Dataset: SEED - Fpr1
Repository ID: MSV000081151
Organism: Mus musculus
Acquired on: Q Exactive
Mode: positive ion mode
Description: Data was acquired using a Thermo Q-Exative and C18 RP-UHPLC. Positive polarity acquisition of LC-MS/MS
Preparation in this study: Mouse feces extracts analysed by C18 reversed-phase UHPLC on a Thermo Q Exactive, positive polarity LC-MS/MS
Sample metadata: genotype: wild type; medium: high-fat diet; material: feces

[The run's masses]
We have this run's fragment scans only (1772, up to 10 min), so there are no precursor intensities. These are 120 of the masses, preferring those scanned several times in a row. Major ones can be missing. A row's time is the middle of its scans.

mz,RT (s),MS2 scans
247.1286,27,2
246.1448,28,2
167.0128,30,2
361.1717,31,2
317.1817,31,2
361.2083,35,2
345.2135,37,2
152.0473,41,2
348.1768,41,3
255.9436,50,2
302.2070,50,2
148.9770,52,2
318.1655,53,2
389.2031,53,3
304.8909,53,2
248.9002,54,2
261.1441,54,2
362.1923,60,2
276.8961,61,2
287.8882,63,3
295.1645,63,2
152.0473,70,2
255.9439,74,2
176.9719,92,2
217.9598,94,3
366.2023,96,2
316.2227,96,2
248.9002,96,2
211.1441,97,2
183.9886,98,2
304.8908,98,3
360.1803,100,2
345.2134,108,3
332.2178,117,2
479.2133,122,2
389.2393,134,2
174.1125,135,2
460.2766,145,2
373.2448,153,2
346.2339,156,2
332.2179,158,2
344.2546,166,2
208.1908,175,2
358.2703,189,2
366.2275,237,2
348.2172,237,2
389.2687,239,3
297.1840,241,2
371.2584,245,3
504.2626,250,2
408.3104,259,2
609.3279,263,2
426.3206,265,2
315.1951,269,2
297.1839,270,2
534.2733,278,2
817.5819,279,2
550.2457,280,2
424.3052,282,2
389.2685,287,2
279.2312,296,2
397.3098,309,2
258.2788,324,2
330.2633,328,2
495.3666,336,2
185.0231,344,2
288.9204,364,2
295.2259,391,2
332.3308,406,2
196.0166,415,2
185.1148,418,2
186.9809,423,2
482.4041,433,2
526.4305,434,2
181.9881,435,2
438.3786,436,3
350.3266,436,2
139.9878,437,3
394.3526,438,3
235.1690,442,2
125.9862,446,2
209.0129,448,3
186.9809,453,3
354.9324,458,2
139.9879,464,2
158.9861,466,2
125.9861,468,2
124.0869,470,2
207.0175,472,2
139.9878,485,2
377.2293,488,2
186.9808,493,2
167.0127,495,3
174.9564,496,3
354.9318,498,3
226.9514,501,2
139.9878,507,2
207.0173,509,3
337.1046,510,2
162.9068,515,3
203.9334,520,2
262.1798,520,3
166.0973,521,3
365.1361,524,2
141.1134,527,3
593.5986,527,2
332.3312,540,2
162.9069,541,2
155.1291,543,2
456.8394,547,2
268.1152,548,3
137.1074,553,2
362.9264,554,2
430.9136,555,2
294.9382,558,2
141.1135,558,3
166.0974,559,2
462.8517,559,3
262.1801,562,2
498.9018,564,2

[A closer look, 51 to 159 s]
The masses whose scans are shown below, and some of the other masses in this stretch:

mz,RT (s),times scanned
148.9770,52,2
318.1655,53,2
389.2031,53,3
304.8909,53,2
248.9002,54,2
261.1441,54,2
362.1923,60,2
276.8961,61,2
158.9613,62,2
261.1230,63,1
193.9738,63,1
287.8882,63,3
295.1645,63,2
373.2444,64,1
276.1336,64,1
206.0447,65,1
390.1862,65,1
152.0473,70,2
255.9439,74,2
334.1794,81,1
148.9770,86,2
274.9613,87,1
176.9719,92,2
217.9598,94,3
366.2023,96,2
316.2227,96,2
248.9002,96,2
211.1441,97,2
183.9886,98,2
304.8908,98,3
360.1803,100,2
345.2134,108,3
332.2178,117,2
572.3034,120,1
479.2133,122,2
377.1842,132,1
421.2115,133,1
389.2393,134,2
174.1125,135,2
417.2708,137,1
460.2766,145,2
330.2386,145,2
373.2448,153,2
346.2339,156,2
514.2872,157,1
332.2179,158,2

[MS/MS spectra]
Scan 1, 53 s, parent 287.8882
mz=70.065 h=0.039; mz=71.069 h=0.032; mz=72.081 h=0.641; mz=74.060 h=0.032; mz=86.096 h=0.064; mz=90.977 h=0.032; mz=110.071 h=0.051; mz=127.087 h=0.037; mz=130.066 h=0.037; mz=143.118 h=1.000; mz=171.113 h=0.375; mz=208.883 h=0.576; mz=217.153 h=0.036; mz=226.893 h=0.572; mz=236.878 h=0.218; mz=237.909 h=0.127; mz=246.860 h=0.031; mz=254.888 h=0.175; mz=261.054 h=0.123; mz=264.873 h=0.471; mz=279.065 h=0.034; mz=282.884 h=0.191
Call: Likely inorganic or metal-containing ion. (p = 0.80)

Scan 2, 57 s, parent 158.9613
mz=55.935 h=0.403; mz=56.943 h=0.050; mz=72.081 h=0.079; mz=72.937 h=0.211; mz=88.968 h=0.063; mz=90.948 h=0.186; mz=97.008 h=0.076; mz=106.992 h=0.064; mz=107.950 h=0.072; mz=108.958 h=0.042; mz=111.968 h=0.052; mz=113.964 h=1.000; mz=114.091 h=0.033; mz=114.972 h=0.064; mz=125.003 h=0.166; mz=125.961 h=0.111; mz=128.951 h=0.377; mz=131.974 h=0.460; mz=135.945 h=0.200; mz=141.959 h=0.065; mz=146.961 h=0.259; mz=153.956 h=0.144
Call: Likely salt cluster ion. (p = 0.80)

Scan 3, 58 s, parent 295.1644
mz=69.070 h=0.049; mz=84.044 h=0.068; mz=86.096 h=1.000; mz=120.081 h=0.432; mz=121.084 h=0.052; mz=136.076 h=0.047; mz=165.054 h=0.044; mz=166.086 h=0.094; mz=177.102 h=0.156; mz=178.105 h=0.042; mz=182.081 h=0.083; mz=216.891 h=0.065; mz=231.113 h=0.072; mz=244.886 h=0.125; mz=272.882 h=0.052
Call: Tentatively H-Leu-Tyr-OH, CC(C)CC(N)C(=O)NC(Cc1ccc(O)cc1)C(=O)O or a related isomer (C15H22N2O4, [M+H]+). (p = 0.54). Likely class: Carboxylic acids and derivatives.
Assigned peaks: 69.070 C5H9+ | 84.044 C4H6NO+ | 86.096 C5H12N+ | 120.081 C8H10N+ (C7H13NO4 lost) | 136.076 C8H10NO+ (C7H13NO3 lost) | 165.054 C9H9O3+ (C6H14N2O lost) | 166.086 C9H12NO2+ (C6H11NO2 lost) | 177.102 C10H13N2O+ (C5H10O3 lost) | 182.081 C9H12NO3+ (C6H11NO lost) | 231.113 C13H15N2O2+

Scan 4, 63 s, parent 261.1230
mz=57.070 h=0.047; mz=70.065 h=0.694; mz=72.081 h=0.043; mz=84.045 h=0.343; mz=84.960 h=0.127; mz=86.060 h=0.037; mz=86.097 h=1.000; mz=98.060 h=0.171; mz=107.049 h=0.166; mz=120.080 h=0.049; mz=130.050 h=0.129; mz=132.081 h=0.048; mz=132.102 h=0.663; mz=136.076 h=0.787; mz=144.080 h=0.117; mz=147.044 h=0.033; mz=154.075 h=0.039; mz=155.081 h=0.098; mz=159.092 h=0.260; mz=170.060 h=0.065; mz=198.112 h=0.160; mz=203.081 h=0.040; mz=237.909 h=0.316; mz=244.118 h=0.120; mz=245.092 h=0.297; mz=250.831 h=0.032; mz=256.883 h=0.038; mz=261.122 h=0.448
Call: Likely cyclo(tyrosyl-prolyl), O=C1NC(Cc2ccc(O)cc2)C(=O)N2CCCC12 or a close isomer (C14H16N2O3, [M+H]+). (p = 0.79). Likely class: Carboxylic acids and derivatives.
Assigned peaks: 57.070 C4H9+ | 70.065 C4H8N+ (C10H9NO3 lost) | 72.081 C4H10N+ (C10H7NO3 lost) | 84.045 C4H6NO+ (C10H11NO2 lost) | 86.097 C5H12N+ (C9H5NO3 lost) | 98.060 C5H8NO+ (C9H9NO2 lost) | 107.049 C7H7O+ (C7H10N2O2 lost) | 120.080 C8H10N+ (C6H7NO3 lost) | 130.050 C5H8NO3+ (C9H9N lost) | 132.081 C9H10N+ (C5H7NO3 lost) | 136.076 C8H10NO+ (C6H7NO2 lost) | 144.080 C10H10N+ (C4H7NO3 lost) | 155.081 C7H11N2O2+ (C7H6O lost) | 159.092 C10H11N2+ (C4H6O3 lost) | 170.060 C11H8NO+ (C3H9NO2 lost) | 245.092 C13H13N2O3+ (CH4 lost) | 261.122 C14H17N2O3+ precursor

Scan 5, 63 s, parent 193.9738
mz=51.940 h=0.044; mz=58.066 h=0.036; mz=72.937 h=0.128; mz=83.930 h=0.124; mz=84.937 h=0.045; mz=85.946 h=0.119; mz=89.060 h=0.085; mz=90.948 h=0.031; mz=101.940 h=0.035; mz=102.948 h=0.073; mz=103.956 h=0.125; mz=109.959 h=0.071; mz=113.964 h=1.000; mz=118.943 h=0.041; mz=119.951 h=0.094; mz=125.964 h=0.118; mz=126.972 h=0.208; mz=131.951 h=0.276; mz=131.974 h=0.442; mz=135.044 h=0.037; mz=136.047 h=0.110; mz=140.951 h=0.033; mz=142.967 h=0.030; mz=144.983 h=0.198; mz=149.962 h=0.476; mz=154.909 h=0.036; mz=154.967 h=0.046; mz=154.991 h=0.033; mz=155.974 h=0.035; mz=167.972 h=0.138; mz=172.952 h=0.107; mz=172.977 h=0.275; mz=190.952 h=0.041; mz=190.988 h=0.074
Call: Likely inorganic or metal-containing ion. (p = 0.80)

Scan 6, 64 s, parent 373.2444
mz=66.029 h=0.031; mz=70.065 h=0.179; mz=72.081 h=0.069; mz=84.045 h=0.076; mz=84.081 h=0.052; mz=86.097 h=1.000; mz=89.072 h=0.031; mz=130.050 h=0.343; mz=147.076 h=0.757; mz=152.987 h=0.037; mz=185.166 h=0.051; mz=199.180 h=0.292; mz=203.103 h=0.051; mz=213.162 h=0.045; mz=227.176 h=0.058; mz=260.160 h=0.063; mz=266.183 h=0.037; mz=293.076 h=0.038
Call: Tentatively Ile-Ile-Gln, CCC(C)C(N)C(=O)NC(C(=O)NC(CCC(N)=O)C(=O)O)C(C)CC or a related isomer (C17H32N4O5, [M+H]+). (p = 0.52).
Assigned peaks: 70.065 C4H8N+ | 72.081 C4H10N+ | 84.045 C4H6NO+ | 84.081 C5H10N+ | 86.097 C5H12N+ | 130.050 C5H8NO3+ | 147.076 C5H11N2O3+ | 185.166 C10H21N2O+ (C7H12N2O4 lost) | 199.180 C11H23N2O+ (C6H10N2O4 lost) | 203.103 C8H15N2O4+ (C9H18N2O lost) | 227.176 C12H23N2O2+ (C5H10N2O3 lost) | 260.160 C11H22N3O4+ (C6H11NO lost)
Structure candidates for C17H32N4O5 [M+H]+, most likely first: Ile-Ile-Gln, CCC(C)C(N)C(=O)NC(C(=O)NC(CCC(N)=O)C(=O)O)C(C)CC, p=0.12 | Ile-Leu-Gln, CCC(C)C(N)C(=O)NC(CC(C)C)C(=O)NC(CCC(N)=O)C(=O)O, p=0.04 | Leu-Leu-Gln, CC(C)CC(N)C(=O)NC(CC(C)C)C(=O)NC(CCC(N)=O)C(=O)O, p=0.03 | other, p=0.81

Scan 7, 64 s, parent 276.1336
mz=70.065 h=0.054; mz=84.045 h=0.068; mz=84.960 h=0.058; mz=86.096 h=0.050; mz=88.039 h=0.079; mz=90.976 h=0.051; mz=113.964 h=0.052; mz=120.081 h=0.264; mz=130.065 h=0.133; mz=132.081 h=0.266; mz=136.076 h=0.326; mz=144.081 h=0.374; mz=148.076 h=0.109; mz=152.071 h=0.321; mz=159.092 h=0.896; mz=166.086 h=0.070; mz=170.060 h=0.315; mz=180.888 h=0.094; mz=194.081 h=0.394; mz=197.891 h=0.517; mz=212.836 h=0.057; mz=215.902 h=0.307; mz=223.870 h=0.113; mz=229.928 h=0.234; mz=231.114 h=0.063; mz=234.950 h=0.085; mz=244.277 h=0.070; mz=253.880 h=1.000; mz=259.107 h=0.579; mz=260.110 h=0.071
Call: The ion is C14H18N3O3+. (p = 0.95). Likely class: Carboxylic acids and derivatives. This scan alone may not settle the call.
Assigned peaks: 70.065 C4H8N+ | 84.045 C4H6NO+ (C10H12N2O2 lost) | 86.096 C5H12N+ (C9H6N2O3 lost) | 88.039 C3H6NO2+ (C11H12N2O lost) | 120.081 C8H10N+ (C6H8N2O3 lost) | 130.065 C9H8N+ (C5H10N2O3 lost) | 132.081 C9H10N+ (C5H8N2O3 lost) | 136.076 C8H10NO+ (C6H8N2O2 lost) | 144.081 C10H10N+ (C4H8N2O3 lost) | 148.076 C9H10NO+ (C5H8N2O2 lost) | 152.071 C8H10NO2+ (C6H8N2O lost) | 159.092 C10H11N2+ (C4H7NO3 lost) | 166.086 C9H12NO2+ (C5H6N2O lost) | 170.060 C11H8NO+ (C3H10N2O2 lost) | 194.081 C10H12NO3+ (C4H6N2 lost) | 231.114 C13H15N2O2+ (CH3NO lost) | 259.107 C14H15N2O3+ (NH3 lost)

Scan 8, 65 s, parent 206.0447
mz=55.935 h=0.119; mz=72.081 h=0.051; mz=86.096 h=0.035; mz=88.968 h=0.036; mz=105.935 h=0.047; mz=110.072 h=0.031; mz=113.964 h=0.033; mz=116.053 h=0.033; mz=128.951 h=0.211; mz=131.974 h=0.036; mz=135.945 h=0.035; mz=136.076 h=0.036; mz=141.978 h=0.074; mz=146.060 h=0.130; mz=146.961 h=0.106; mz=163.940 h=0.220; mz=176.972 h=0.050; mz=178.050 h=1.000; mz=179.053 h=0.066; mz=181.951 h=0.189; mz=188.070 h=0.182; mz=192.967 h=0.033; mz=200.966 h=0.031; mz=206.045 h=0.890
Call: Tentatively xanthurenic acid, O=C(O)c1cc(O)c2cccc(O)c2n1 (C10H7NO4, [M+H]+). (p = 0.68). Likely class: Quinolines and derivatives.
Assigned peaks: 178.050 C9H8NO3+ (CO lost) | 206.045 C10H8NO4+ precursor
Structure candidates for C10H7NO4 [M+H]+, most likely first: xanthurenic acid, O=C(O)c1cc(O)c2cccc(O)c2n1, p=0.68 | other, p=0.32

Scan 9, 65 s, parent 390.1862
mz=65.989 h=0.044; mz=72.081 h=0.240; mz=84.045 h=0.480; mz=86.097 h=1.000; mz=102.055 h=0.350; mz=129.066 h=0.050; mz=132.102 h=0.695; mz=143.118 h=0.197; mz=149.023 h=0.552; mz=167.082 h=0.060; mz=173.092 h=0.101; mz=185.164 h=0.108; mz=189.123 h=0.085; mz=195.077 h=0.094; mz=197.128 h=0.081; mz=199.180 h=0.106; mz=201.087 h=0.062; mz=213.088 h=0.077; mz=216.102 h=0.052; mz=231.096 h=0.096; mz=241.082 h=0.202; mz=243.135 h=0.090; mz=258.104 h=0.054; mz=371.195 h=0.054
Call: Tentatively Glu-Glu-Leu, CC(C)CC(NC(=O)C(CCC(=O)O)NC(=O)C(N)CCC(=O)O)C(=O)O or a related isomer (C16H27N3O8, [M+H]+). (p = 0.52). Likely class: Polypeptides.
Assigned peaks: 72.081 C4H10N+ | 84.045 C4H6NO+ | 86.097 C5H12N+ | 102.055 C4H8NO2+ | 129.066 C5H9N2O2+ | 132.102 C6H14NO2+ | 143.118 C7H15N2O+ | 149.023 C8H5O3+ | 167.082 C8H11N2O2+ | 173.092 C7H13N2O3+ | 185.164 C10H21N2O+ | 189.123 C8H17N2O3+ | 195.077 C9H11N2O3+ (C7H17NO5 lost) | 197.128 C10H17N2O2+ (C6H11NO6 lost) | 199.180 C11H23N2O+ (C5H5NO7 lost) | 201.087 C8H13N2O4+ (C8H15NO4 lost) | 213.088 C9H13N2O4+ (C7H15NO4 lost) | 216.102 C13H14NO2+ | 241.082 C10H13N2O5+ (C6H15NO3 lost)
Structure candidates for C16H27N3O8 [M+H]+, most likely first: Glu-Glu-Leu, CC(C)CC(NC(=O)C(CCC(=O)O)NC(=O)C(N)CCC(=O)O)C(=O)O, p=0.34 | Glu-Glu-Ile, CCC(C)C(NC(=O)C(CCC(=O)O)NC(=O)C(N)CCC(=O)O)C(=O)O, p=0.10 | other, p=0.56

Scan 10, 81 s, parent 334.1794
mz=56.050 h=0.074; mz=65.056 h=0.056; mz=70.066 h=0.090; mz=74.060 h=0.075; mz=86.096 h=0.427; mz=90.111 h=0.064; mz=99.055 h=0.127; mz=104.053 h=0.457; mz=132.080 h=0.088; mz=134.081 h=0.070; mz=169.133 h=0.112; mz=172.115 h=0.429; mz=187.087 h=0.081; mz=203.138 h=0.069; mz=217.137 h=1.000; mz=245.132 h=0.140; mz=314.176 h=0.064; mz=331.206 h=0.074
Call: Tentatively Met-Leu-Ala, CSCCC(N)C(=O)NC(CC(C)C)C(=O)NC(C)C(=O)O or a related isomer (C14H27N3O4S, [M+H]+). (p = 0.51).
Assigned peaks: 56.050 C3H6N+ | 70.066 C4H8N+ | 74.060 C3H8NO+ | 86.096 C5H12N+ | 99.055 C4H7N2O+ | 104.053 C4H10NS+ | 132.080 C9H10N+ | 134.081 C5H12NO3+ | 169.133 C9H17N2O+ (C5H11NO3S lost) | 172.115 C9H18NS+ (C5H10N2O4 lost) | 187.087 C11H11N2O+ | 203.138 C9H19N2O3+ (C5H9NOS lost) | 217.137 C10H21N2OS+ (C4H7NO3 lost) | 245.132 C11H21N2O2S+ (C3H7NO2 lost)
Structure candidates for C14H27N3O4S [M+H]+, most likely first: Met-Leu-Ala, CSCCC(N)C(=O)NC(CC(C)C)C(=O)NC(C)C(=O)O, p=0.13 | Met-Ile-Ala, CCC(C)C(NC(=O)C(N)CCSC)C(=O)NC(C)C(=O)O, p=0.09 | other, p=0.78

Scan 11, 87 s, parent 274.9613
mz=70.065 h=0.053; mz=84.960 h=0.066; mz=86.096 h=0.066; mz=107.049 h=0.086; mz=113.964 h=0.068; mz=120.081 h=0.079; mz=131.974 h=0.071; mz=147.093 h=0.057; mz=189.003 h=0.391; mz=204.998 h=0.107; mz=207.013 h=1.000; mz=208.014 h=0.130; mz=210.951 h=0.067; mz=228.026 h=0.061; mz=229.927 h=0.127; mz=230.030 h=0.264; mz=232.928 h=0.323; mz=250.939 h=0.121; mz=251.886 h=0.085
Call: Low-mass fragments fit 70.065 C4H8N+.

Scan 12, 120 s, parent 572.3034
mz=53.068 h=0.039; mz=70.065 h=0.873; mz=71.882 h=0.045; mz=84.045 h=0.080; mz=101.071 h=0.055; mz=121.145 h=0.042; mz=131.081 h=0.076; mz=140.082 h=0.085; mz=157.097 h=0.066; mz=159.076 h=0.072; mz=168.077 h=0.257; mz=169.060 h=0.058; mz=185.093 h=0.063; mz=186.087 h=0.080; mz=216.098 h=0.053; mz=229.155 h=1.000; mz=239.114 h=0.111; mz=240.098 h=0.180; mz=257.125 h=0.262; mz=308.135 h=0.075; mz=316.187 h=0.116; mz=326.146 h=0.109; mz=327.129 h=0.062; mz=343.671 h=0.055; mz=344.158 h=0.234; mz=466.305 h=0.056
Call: Ion formula probably C24H42N7O9+. (p = 0.81).
Assigned peaks: 70.065 C4H8N+ | 84.045 C4H6NO+ | 101.071 C4H9N2O+ | 131.081 C5H11N2O2+ | 140.082 C6H10N3O+ | 157.097 C7H13N2O2+ | 159.076 C6H11N2O3+ | 168.077 C7H10N3O2+ | 185.093 C8H13N2O3+ | 186.087 C7H12N3O3+ | 216.098 C8H14N3O4+ | 229.155 C11H21N2O3+ | 239.114 C10H15N4O3+ | 257.125 C10H17N4O4+ | 316.187 C14H26N3O5+ | 327.129 C13H19N4O6+ | 344.158 C15H24N2O7+•
Structure candidates for C24H41N7O9 [M+H]+, most likely first: CCC(C)C(NC(=O)C1CCCN1C(=O)C(CO)NC(=O)C(CCC(N)=O)NC(=O)C(N)CCC(N)=O)C(=O)O (in silico), p=0.12 | CCC(C)C(NC(=O)C1CCCN1C(=O)C(CC(N)=O)NC(=O)CNC(=O)C(C)NC(=O)C(N)C(C)O)C(=O)O (in silico), p=0.03 | other, p=0.85

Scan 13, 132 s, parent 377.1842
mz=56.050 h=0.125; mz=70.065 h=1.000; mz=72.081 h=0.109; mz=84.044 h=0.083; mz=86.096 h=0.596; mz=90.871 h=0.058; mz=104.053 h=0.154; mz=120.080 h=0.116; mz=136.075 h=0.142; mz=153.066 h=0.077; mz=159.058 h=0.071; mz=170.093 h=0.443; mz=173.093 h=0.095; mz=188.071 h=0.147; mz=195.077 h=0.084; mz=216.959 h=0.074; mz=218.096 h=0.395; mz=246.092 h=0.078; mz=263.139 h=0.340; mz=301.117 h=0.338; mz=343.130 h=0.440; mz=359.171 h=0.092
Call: Likely formula C15H28N4O5S ([M+H]+, ion C15H29N4O5S+). (p = 0.90).
Assigned peaks: 56.050 C3H6N+ | 70.065 C4H8N+ | 72.081 C4H10N+ | 84.044 C4H6NO+ | 86.096 C5H12N+ | 104.053 C4H10NS+ | 120.080 C8H10N+ | 136.075 C8H10NO+ | 153.066 C7H9N2O2+ | 159.058 C6H11N2OS+ | 170.093 C7H12N3O2+ | 173.093 C7H13N2O3+ | 188.071 C11H10NO2+ | 195.077 C9H11N2O3+ | 218.096 C8H16N3O2S+ (C7H13NO3 lost) | 246.092 C9H16N3O3S+ (C6H13NO2 lost) | 263.139 C14H19N2O3+

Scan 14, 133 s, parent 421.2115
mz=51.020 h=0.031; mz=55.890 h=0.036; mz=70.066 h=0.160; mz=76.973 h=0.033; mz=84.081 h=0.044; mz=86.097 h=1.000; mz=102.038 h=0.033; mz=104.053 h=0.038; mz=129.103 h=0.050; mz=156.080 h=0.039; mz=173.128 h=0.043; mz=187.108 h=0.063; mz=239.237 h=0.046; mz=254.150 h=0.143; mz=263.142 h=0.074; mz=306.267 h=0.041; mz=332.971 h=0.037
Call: Low-mass fragments fit 86.097 C5H12N+, 70.066 C4H8N+. Possible markers: 86.097 (leucine or isoleucine immonium), 70.066 (proline immonium). Tentative formulas, best first: C17H33N4O6S+, score 0.10.

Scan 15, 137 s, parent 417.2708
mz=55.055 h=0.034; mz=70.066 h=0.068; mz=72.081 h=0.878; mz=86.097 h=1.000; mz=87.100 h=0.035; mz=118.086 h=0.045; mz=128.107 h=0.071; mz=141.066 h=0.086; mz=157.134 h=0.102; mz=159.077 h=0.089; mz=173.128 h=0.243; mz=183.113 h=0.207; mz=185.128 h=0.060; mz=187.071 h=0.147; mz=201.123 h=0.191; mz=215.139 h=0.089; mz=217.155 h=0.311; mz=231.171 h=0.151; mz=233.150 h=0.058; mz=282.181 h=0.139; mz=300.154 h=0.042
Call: Likely formula C19H36N4O6 ([M+H]+, ion C19H37N4O6+). (p = 0.76).
Assigned peaks: 70.066 C4H8N+ | 72.081 C4H10N+ | 86.097 C5H12N+ | 118.086 C5H12NO2+ | 128.107 C7H14NO+ | 141.066 C6H9N2O2+ | 157.134 C8H17N2O+ | 159.077 C6H11N2O3+ | 173.128 C8H17N2O2+ | 183.113 C9H15N2O2+ | 185.128 C9H17N2O2+ | 187.071 C7H11N2O4+ | 201.123 C9H17N2O3+ | 215.139 C10H19N2O3+ | 217.155 C10H21N2O3+ | 231.171 C11H23N2O3+ (C8H14N2O3 lost) | 233.150 C10H21N2O4+ (C9H16N2O2 lost) | 282.181 C14H24N3O3+ (C5H13NO3 lost) | 300.154 C13H22N3O5+ (C6H15NO lost)

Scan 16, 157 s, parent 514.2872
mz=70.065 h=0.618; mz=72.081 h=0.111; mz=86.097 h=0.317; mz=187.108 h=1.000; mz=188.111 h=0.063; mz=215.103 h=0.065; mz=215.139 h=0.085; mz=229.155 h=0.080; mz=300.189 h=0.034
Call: Ion formula probably C23H40N5O8+. This scan alone may not settle the call. (p = 0.71).
Assigned peaks: 70.065 C4H8N+ | 72.081 C4H10N+ | 86.097 C5H12N+ | 187.108 C8H15N2O3+ | 215.103 C9H15N2O4+ | 215.139 C10H19N2O3+ | 229.155 C11H21N2O3+

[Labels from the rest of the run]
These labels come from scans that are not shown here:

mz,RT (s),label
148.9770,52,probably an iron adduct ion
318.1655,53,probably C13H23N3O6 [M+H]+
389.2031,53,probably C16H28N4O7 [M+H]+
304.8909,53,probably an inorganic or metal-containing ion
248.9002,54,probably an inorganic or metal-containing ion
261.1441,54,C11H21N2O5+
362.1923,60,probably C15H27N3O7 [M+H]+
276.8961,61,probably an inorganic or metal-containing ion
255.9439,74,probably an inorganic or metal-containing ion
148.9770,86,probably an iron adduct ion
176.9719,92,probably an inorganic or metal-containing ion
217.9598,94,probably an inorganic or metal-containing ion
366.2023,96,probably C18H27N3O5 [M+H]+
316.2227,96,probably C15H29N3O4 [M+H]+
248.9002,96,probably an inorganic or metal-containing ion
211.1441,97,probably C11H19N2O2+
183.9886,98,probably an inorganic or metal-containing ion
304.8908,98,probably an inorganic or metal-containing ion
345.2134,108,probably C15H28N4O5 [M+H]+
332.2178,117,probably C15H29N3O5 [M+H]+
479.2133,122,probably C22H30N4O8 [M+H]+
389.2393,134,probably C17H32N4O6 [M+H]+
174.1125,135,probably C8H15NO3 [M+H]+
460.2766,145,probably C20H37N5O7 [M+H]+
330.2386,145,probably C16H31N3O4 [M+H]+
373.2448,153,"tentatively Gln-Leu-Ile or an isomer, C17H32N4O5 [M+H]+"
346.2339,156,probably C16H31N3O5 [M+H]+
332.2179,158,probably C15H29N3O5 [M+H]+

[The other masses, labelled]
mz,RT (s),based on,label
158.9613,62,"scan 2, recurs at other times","probably a salt cluster ion (perhaps background, or a peak's tail)"
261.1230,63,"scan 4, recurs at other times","likely cyclo(tyrosyl-prolyl) or an isomer, C14H16N2O3 [M+H]+ (perhaps background, or a peak's tail)"
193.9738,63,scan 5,probably an inorganic or metal-containing ion
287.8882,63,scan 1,probably an inorganic or metal-containing ion
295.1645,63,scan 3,"tentatively H-Leu-Tyr-OH or an isomer, C15H22N2O4 [M+H]+"
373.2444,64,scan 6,"tentatively Ile-Ile-Gln or an isomer, C17H32N4O5 [M+H]+"
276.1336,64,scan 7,probably C14H18N3O3+
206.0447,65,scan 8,"tentatively xanthurenic acid, C10H7NO4 [M+H]+"
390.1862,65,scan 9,"tentatively Glu-Glu-Leu or an isomer, C16H27N3O8 [M+H]+"
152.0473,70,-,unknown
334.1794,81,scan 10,"tentatively Met-Leu-Ala or an isomer, C14H27N3O4S [M+H]+"
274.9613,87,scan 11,unknown
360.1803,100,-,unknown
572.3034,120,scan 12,tentatively C24H42N7O9+
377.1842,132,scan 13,probably C15H28N4O5S [M+H]+
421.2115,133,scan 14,unknown
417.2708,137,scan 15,probably C19H36N4O6 [M+H]+
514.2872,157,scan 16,tentatively C23H40N5O8+